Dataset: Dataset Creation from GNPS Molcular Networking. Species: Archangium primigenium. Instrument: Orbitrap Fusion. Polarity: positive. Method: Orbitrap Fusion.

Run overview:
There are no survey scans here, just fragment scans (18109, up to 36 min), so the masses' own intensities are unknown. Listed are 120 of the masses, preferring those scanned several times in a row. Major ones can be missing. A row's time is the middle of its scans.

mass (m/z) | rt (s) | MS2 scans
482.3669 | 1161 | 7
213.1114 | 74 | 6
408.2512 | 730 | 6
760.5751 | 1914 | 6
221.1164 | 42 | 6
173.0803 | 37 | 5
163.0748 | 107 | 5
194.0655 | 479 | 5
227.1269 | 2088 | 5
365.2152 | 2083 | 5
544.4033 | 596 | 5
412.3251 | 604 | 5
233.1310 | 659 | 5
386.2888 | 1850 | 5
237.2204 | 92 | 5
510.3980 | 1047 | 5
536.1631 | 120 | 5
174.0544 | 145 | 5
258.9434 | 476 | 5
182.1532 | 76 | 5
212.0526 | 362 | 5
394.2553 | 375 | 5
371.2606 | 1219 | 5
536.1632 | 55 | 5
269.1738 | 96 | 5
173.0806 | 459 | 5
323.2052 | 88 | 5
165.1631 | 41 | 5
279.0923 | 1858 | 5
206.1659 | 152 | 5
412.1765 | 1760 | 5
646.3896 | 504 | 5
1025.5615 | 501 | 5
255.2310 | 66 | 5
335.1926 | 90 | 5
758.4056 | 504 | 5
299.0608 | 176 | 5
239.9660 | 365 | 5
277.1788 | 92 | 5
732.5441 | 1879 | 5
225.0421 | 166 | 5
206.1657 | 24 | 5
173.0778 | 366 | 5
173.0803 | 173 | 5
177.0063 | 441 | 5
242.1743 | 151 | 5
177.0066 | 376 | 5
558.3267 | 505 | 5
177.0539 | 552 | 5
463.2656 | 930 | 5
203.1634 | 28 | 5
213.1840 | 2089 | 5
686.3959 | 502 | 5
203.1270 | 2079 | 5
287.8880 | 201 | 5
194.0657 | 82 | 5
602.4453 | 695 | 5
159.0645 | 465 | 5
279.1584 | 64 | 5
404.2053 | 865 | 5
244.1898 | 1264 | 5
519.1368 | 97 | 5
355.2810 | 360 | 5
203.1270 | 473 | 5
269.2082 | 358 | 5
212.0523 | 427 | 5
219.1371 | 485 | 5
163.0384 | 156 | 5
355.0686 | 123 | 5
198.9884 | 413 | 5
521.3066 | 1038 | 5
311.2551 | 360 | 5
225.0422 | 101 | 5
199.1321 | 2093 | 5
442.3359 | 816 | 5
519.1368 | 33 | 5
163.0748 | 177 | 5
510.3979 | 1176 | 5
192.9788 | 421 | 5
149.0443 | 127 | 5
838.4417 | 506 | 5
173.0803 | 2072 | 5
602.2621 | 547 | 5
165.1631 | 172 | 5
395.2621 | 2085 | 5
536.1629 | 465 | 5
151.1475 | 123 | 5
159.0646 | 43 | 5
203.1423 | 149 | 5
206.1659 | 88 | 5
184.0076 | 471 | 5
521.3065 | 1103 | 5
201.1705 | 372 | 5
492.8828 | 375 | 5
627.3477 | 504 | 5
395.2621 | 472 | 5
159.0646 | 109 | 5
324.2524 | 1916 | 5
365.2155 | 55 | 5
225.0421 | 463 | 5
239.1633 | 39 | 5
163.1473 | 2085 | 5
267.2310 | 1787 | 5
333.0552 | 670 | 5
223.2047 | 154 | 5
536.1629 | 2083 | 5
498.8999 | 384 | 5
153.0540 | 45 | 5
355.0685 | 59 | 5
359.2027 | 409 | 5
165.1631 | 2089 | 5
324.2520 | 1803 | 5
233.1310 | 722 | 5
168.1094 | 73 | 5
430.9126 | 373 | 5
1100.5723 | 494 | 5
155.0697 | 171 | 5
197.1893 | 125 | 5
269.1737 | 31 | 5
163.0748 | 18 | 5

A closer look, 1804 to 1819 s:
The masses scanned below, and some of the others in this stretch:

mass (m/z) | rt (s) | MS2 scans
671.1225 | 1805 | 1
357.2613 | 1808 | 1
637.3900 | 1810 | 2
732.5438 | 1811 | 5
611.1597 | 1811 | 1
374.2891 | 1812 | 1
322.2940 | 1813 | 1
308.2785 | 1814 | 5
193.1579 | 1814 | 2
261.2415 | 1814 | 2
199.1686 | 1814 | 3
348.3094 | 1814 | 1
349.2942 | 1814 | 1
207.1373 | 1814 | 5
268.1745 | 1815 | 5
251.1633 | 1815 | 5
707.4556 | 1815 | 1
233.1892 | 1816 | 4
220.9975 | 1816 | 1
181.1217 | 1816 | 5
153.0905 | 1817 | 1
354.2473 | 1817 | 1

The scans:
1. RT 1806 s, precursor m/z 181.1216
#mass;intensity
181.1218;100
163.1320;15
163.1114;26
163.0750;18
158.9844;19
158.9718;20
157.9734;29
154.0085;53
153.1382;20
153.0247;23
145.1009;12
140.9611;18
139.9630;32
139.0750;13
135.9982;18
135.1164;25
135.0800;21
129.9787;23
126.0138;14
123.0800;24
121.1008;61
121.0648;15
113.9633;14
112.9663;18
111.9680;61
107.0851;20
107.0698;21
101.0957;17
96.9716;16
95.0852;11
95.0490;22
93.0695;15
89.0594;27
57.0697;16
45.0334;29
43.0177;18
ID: C11H17O2+; most likely C11H16O2 as [M+H]+. No structure assigned.

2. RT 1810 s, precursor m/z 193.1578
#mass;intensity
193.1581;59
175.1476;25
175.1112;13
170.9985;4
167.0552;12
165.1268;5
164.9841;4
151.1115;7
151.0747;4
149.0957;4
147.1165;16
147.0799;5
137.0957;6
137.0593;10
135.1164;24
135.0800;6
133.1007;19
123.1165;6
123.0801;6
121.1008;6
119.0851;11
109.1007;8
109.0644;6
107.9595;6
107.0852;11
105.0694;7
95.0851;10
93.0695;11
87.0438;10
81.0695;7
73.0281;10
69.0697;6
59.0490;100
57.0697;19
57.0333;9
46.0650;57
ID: C13H21O+; most likely C13H20O as [M+H]+. No structure assigned.
Peak formulas, by exact mass: m/z 193.1581 C13H21O+ precursor; m/z 175.1476 C13H19+ (loss of H2O); m/z 165.1268 C11H17O+ (loss of C2H4); m/z 151.1115 C10H15O+ (loss of C3H6); m/z 149.0957 C10H13O+ (loss of C3H8); m/z 147.1165 C11H15+ (loss of C2H6O); m/z 137.0957 C9H13O+ (loss of C4H8); m/z 135.1164 C10H15+ (loss of C3H6O); m/z 135.0800 C9H11O+ (loss of C4H10); m/z 123.1165 C9H15+ (loss of C4H6O); m/z 123.0801 C8H11O+ (loss of C5H10); m/z 121.1008 C9H13+ (loss of C4H8O); m/z 119.0851 C9H11+ (loss of C4H10O); m/z 109.1007 C8H13+ (loss of C5H8O); m/z 109.0644 C7H9O+ (loss of C6H12); m/z 107.0852 C8H11+ (loss of C5H10O); m/z 105.0694 C8H9+ (loss of C5H12O); m/z 95.0851 C7H11+ (loss of C6H10O); m/z 93.0695 C7H9+; m/z 81.0695 C6H9+; m/z 69.0697 C5H9+; m/z 59.0490 C3H7O+; m/z 57.0697 C4H9+; m/z 57.0333 C3H5O+

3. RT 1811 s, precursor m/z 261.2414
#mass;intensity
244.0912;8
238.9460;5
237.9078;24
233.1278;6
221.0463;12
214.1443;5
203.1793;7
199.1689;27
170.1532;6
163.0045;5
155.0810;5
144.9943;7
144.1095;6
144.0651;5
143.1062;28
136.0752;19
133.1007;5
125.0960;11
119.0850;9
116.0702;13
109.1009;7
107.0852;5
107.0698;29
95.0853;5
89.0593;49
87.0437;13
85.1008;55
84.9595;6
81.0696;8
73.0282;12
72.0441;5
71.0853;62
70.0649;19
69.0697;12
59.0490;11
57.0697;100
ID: By mass alone: 107.0698 C4H11O3+, 89.0593 C4H9O2+, 85.1008 C6H13+, 71.0853 C5H11+, 59.0490 C3H7O+, 57.0697 C4H9+. Possible markers: 89.0593 (polyethylene glycol unit).

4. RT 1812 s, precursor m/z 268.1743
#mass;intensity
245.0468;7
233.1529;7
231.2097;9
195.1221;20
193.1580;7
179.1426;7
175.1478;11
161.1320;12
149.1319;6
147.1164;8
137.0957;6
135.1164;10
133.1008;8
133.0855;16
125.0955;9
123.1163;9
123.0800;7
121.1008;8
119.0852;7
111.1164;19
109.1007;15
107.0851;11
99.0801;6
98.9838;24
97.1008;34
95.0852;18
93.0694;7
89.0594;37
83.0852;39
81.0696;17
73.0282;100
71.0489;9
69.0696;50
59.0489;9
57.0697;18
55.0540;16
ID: C11H26NO6+; most likely C11H22O6 as [M+NH4]+. No structure assigned.
Peak formulas, by exact mass: m/z 195.1221 C8H19O5+ (loss of C3H7NO); m/z 137.0957 C9H13O+; m/z 135.1164 C10H15+; m/z 125.0955 C8H13O+; m/z 123.1163 C9H15+; m/z 123.0800 C8H11O+; m/z 121.1008 C9H13+; m/z 119.0852 C9H11+; m/z 111.1164 C8H15+; m/z 109.1007 C8H13+; m/z 107.0851 C8H11+; m/z 99.0801 C6H11O+; m/z 97.1008 C7H13+; m/z 95.0852 C7H11+; m/z 93.0694 C7H9+; m/z 89.0594 C4H9O2+; m/z 83.0852 C6H11+; m/z 81.0696 C6H9+; m/z 73.0282 C3H5O2+; m/z 71.0489 C4H7O+; m/z 69.0696 C5H9+; m/z 59.0489 C3H7O+; m/z 57.0697 C4H9+; m/z 55.0540 C4H7+

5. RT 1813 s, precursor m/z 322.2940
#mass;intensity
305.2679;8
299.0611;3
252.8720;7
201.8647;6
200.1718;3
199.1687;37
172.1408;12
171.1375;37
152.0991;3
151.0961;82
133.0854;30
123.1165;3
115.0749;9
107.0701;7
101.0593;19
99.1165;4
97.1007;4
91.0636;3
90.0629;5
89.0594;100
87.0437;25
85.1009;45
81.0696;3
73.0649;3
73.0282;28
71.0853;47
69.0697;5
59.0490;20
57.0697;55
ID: [M+NH4]+ of C17H36O4; a weak lead is 2-[2-(2-undecoxyethoxy)ethoxy]ethanol, CCCCCCCCCCCOCCOCCOCCO or something close to it. Likely class: Organooxygen compounds.
Peak formulas, by exact mass: m/z 305.2679 C17H37O4+ (loss of NH3); m/z 171.1375 C10H19O2+; m/z 151.0961 C6H15O4+; m/z 115.0749 C6H11O2+; m/z 107.0701 C4H11O3+; m/z 101.0593 C5H9O2+; m/z 99.1165 C7H15+; m/z 97.1007 C7H13+; m/z 87.0437 C4H7O2+; m/z 85.1009 C6H13+; m/z 73.0282 C3H5O2+; m/z 71.0853 C5H11+; m/z 69.0697 C5H9+; m/z 59.0490 C3H7O+; m/z 57.0697 C4H9+

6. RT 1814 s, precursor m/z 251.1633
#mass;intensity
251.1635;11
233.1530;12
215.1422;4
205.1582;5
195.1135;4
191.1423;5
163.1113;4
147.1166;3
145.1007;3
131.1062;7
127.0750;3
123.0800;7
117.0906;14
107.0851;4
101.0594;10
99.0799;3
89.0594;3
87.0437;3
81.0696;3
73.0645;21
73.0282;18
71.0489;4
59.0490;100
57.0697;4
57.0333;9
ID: Composition C15H23O3+; not identified further.
Peak formulas, by exact mass: m/z 251.1635 C15H23O3+ precursor; m/z 233.1530 C15H21O2+ (loss of H2O); m/z 215.1422 C15H19O+ (loss of 2 H2O); m/z 205.1582 C14H21O+ (loss of CH2O2); m/z 191.1423 C13H19O+ (loss of C2H4O2); m/z 163.1113 C11H15O+ (loss of C4H8O2); m/z 131.1062 C7H15O2+; m/z 123.0800 C8H11O+; m/z 117.0906 C6H13O2+; m/z 107.0851 C8H11+; m/z 101.0594 C5H9O2+; m/z 73.0645 C4H9O+; m/z 73.0282 C3H5O2+; m/z 71.0489 C4H7O+; m/z 59.0490 C3H7O+; m/z 57.0333 C3H5O+

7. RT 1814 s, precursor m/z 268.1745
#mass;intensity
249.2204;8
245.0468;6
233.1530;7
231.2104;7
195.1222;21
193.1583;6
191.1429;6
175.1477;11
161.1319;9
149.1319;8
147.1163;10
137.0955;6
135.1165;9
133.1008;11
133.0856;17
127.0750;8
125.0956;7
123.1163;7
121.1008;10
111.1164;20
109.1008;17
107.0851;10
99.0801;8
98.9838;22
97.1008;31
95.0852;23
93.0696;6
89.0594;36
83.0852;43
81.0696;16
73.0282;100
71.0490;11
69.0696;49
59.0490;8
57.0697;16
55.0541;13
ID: C11H26NO6+; most likely C11H22O6 as [M+NH4]+. No structure assigned.
Peak formulas, by exact mass: m/z 195.1222 C8H19O5+ (loss of C3H7NO); m/z 137.0955 C9H13O+; m/z 135.1165 C10H15+; m/z 127.0750 C7H11O2+; m/z 125.0956 C8H13O+; m/z 123.1163 C9H15+; m/z 121.1008 C9H13+; m/z 111.1164 C8H15+; m/z 109.1008 C8H13+; m/z 107.0851 C8H11+; m/z 99.0801 C6H11O+; m/z 97.1008 C7H13+; m/z 95.0852 C7H11+; m/z 93.0696 C7H9+; m/z 89.0594 C4H9O2+; m/z 83.0852 C6H11+; m/z 81.0696 C6H9+; m/z 73.0282 C3H5O2+; m/z 71.0490 C4H7O+; m/z 69.0696 C5H9+; m/z 59.0490 C3H7O+; m/z 57.0697 C4H9+; m/z 55.0541 C4H7+

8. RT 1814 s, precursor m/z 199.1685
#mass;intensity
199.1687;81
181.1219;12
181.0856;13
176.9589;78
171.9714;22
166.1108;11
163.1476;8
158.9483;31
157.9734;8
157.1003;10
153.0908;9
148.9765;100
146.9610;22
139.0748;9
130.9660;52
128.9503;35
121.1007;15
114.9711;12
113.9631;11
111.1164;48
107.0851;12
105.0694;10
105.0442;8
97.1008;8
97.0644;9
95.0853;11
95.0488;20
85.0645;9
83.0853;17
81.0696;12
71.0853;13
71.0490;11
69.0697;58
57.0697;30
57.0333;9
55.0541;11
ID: C12H23O2+; most likely C12H22O2 as [M+H]+. No structure assigned. Much of the strong signal is not assigned to this ion.

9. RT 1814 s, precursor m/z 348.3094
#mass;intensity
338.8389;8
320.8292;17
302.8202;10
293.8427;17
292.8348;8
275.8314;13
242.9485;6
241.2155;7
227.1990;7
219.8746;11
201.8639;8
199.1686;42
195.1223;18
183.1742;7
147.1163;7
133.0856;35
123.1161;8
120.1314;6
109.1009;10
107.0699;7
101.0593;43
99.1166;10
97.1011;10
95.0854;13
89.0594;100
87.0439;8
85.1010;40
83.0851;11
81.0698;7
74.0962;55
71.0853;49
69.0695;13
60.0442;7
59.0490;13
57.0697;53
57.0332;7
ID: Composition C19H42NO4+; not identified further.
Peak formulas, by exact mass: m/z 183.1742 C12H23O+; m/z 147.1163 C11H15+; m/z 123.1161 C9H15+; m/z 109.1009 C8H13+; m/z 107.0699 C4H11O3+; m/z 101.0593 C5H9O2+; m/z 99.1166 C7H15+; m/z 97.1011 C7H13+; m/z 95.0854 C7H11+; m/z 87.0439 C4H7O2+; m/z 85.1010 C6H13+; m/z 83.0851 C6H11+; m/z 81.0698 C6H9+; m/z 71.0853 C5H11+; m/z 69.0695 C5H9+; m/z 59.0490 C3H7O+; m/z 57.0697 C4H9+; m/z 57.0332 C3H5O+

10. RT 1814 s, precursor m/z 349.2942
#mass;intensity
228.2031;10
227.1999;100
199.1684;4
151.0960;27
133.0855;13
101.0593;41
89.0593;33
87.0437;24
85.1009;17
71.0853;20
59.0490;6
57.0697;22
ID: Ion formula probably C19H41O5+. Likely class: Organooxygen compounds.
Peak formulas, by exact mass: m/z 151.0960 C6H15O4+; m/z 101.0593 C5H9O2+; m/z 87.0437 C4H7O2+; m/z 85.1009 C6H13+; m/z 71.0853 C5H11+; m/z 59.0490 C3H7O+; m/z 57.0697 C4H9+

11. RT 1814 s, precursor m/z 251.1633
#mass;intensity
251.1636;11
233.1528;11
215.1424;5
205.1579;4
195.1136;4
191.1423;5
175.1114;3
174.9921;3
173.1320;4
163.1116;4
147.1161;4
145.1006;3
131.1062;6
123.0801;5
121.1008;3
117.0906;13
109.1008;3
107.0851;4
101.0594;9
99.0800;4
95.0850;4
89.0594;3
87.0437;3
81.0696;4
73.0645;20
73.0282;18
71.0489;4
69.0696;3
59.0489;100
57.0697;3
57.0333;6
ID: Composition C15H23O3+; not identified further.
Peak formulas, by exact mass: m/z 251.1636 C15H23O3+ precursor; m/z 233.1528 C15H21O2+ (loss of H2O); m/z 215.1424 C15H19O+ (loss of 2 H2O); m/z 191.1423 C13H19O+ (loss of C2H4O2); m/z 173.1320 C13H17+ (loss of C2H6O3); m/z 131.1062 C7H15O2+; m/z 123.0801 C8H11O+; m/z 117.0906 C6H13O2+; m/z 101.0594 C5H9O2+; m/z 73.0645 C4H9O+; m/z 73.0282 C3H5O2+; m/z 59.0489 C3H7O+; m/z 57.0333 C3H5O+

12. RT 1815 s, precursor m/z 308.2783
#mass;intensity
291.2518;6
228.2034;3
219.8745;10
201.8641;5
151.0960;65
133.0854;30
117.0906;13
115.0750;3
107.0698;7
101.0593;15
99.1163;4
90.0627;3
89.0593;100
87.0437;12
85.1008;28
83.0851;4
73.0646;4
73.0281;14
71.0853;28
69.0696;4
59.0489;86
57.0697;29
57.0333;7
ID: [M+NH4]+ of C16H34O4; a weak lead is 2-[2-(2-decoxyethoxy)ethoxy]ethanol, CCCCCCCCCCOCCOCCOCCO or something close to it. Likely class: Organooxygen compounds.
Candidates for C16H34O4 [M+NH4]+, with the chance of each: 2-[2-(2-decoxyethoxy)ethoxy]ethanol, CCCCCCCCCCOCCOCCOCCO: 14%; not listed: 86%
Peak formulas, by exact mass: m/z 291.2518 C16H35O4+ (loss of NH3); m/z 151.0960 C6H15O4+; m/z 117.0906 C6H13O2+; m/z 107.0698 C4H11O3+; m/z 101.0593 C5H9O2+; m/z 87.0437 C4H7O2+; m/z 85.1008 C6H13+; m/z 83.0851 C6H11+; m/z 73.0281 C3H5O2+; m/z 71.0853 C5H11+; m/z 59.0489 C3H7O+; m/z 57.0697 C4H9+; m/z 57.0333 C3H5O+

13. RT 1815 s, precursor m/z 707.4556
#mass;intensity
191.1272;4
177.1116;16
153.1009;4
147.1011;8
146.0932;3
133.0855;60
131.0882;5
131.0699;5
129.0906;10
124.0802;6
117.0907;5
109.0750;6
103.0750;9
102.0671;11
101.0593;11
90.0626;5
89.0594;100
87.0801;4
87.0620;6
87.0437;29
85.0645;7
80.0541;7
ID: By mass alone: 147.1011 C7H15O3+, 129.0906 C7H13O2+, 103.0750 C5H11O2+, 101.0593 C5H9O2+, 89.0594 C4H9O2+, 87.0437 C4H7O2+, 85.0645 C5H9O+. Possible markers: 89.0594 (polyethylene glycol unit). Candidate ion formulas, none certain: C36H67O13+ 0.41.

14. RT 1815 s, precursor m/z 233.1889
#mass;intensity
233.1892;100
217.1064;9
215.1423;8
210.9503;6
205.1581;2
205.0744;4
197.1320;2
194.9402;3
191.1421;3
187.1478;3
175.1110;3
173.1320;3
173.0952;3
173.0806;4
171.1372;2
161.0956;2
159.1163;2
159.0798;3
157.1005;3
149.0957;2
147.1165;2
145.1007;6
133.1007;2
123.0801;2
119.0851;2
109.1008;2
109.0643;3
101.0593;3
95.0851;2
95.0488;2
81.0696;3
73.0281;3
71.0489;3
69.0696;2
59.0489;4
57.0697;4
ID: Ion formula probably C16H25O+. This spectrum alone may not be enough to confirm it.
Peak formulas, by exact mass: m/z 233.1892 C16H25O+ precursor; m/z 205.1581 C14H21O+ (loss of C2H4); m/z 191.1421 C13H19O+ (loss of C3H6); m/z 187.1478 C14H19+ (loss of C2H6O); m/z 175.1110 C12H15O+ (loss of C4H10); m/z 173.1320 C13H17+ (loss of C3H8O); m/z 161.0956 C11H13O+ (loss of C5H12); m/z 159.1163 C12H15+ (loss of C4H10O); m/z 149.0957 C10H13O+ (loss of C6H12); m/z 147.1165 C11H15+ (loss of C5H10O); m/z 145.1007 C11H13+ (loss of C5H12O); m/z 123.0801 C8H11O+; m/z 119.0851 C9H11+; m/z 109.1008 C8H13+; m/z 109.0643 C7H9O+; m/z 95.0851 C7H11+; m/z 95.0488 C6H7O+; m/z 81.0696 C6H9+; m/z 71.0489 C4H7O+; m/z 69.0696 C5H9+; m/z 59.0489 C3H7O+; m/z 57.0697 C4H9+

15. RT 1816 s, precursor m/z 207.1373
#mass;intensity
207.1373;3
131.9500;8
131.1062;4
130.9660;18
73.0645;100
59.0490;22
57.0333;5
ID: Ion formula probably C13H19O2+.
Peak formulas, by exact mass: m/z 207.1373 C13H19O2+ precursor; m/z 73.0645 C4H9O+; m/z 59.0490 C3H7O+; m/z 57.0333 C3H5O+

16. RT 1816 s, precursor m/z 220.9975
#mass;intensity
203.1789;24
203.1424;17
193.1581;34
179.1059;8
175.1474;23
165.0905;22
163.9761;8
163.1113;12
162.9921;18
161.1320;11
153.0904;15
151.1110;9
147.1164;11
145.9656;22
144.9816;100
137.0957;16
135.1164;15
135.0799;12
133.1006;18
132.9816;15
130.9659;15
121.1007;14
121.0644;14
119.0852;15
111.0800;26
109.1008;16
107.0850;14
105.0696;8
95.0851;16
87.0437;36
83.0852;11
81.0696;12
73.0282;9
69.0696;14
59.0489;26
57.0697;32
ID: Mass differences fit C2H5NO2 to 145.9656. By mass alone: 73.0282 C3H5O2+.

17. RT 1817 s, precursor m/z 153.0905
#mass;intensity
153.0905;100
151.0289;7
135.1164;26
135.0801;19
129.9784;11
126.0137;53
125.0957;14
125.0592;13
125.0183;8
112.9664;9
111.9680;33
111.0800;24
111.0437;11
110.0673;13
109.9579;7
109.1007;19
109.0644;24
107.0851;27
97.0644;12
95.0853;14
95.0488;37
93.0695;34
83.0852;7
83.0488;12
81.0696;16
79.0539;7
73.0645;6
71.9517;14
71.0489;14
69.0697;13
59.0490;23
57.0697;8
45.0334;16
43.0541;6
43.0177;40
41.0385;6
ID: C9H13O2+; most likely C9H12O2 as [M+H]+. No structure assigned.
Peak formulas, by exact mass: m/z 153.0905 C9H13O2+ precursor; m/z 135.0801 C9H11O+ (loss of H2O); m/z 125.0957 C8H13O+ (loss of CO); m/z 125.0592 C7H9O2+ (loss of C2H4); m/z 111.0800 C7H11O+ (loss of C2H2O); m/z 111.0437 C6H7O2+ (loss of C3H6); m/z 109.1007 C8H13+ (loss of CO2); m/z 109.0644 C7H9O+ (loss of C2H4O); m/z 107.0851 C8H11+ (loss of CH2O2); m/z 97.0644 C6H9O+ (loss of C3H4O); m/z 95.0853 C7H11+ (loss of C2H2O2); m/z 95.0488 C6H7O+ (loss of C3H6O); m/z 93.0695 C7H9+ (loss of C2H4O2); m/z 83.0852 C6H11+ (loss of C3H2O2); m/z 83.0488 C5H7O+ (loss of C4H6O); m/z 81.0696 C6H9+ (loss of C3H4O2); m/z 79.0539 C6H7+ (loss of C3H6O2); m/z 73.0645 C4H9O+ (loss of C5H4O); m/z 71.0489 C4H7O+ (loss of C5H6O); m/z 69.0697 C5H9+ (loss of C4H4O2); m/z 59.0490 C3H7O+ (loss of C6H6O); m/z 57.0697 C4H9+ (loss of C5H4O2); m/z 45.0334 C2H5O+; m/z 43.0541 C3H7+; m/z 43.0177 C2H3O+; m/z 41.0385 C3H5+

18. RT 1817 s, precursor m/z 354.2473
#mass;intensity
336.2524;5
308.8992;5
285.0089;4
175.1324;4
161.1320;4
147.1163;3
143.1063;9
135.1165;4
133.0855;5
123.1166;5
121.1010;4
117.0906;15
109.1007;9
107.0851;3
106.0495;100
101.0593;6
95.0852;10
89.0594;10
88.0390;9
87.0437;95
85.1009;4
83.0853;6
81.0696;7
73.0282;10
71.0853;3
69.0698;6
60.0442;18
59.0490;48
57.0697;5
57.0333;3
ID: Ion formula probably C16H36NO7+.
Peak formulas, by exact mass: m/z 175.1324 C9H19O3+; m/z 161.1320 C12H17+; m/z 143.1063 C8H15O2+; m/z 135.1165 C10H15+; m/z 123.1166 C9H15+; m/z 121.1010 C9H13+; m/z 117.0906 C6H13O2+; m/z 109.1007 C8H13+; m/z 101.0593 C5H9O2+; m/z 95.0852 C7H11+; m/z 89.0594 C4H9O2+; m/z 87.0437 C4H7O2+; m/z 85.1009 C6H13+; m/z 83.0853 C6H11+; m/z 81.0696 C6H9+; m/z 73.0282 C3H5O2+; m/z 69.0698 C5H9+; m/z 59.0490 C3H7O+; m/z 57.0697 C4H9+

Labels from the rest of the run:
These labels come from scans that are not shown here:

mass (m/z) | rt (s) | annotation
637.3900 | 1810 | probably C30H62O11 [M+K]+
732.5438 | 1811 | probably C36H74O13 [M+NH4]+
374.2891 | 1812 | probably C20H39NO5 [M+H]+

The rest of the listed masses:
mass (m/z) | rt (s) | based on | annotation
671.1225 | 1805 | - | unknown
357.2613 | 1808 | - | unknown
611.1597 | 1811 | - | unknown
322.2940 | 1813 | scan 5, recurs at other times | tentatively 2-[2-(2-undecoxyethoxy)ethoxy]ethanol or an isomer, C17H36O4 [M+NH4]+, usually a lab contaminant (perhaps background, or a peak's tail)
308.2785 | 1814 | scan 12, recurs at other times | tentatively 2-[2-(2-decoxyethoxy)ethoxy]ethanol or an isomer, C16H34O4 [M+NH4]+, usually a lab contaminant (perhaps background, or a peak's tail)
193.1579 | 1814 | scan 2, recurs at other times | probably C13H20O [M+H]+ (perhaps background, or a peak's tail)
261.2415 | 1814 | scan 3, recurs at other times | unknown (perhaps background, or a peak's tail)
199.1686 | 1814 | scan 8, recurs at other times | probably C12H22O2 [M+H]+ (the spectrum may be mixed) (perhaps background, or a peak's tail)
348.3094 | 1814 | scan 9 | C19H42NO4+
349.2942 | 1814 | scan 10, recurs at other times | tentatively C19H41O5+ (perhaps background, or a peak's tail)
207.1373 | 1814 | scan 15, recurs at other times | tentatively C13H19O2+ (perhaps background, or a peak's tail)
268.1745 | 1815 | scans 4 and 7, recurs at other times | probably C11H22O6 [M+NH4]+ (perhaps background, or a peak's tail)
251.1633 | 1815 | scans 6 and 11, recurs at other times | C15H23O3+ (perhaps background, or a peak's tail)
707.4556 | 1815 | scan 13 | unknown
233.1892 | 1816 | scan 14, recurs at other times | tentatively C16H25O+ (perhaps background, or a peak's tail)
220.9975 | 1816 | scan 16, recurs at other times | unknown (perhaps background, or a peak's tail)
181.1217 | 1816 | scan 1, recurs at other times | probably C11H16O2 [M+H]+ (perhaps background, or a peak's tail)
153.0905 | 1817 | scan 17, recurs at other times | probably C9H12O2 [M+H]+ (perhaps background, or a peak's tail)
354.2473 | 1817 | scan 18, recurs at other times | tentatively C16H36NO7+ (perhaps background, or a peak's tail)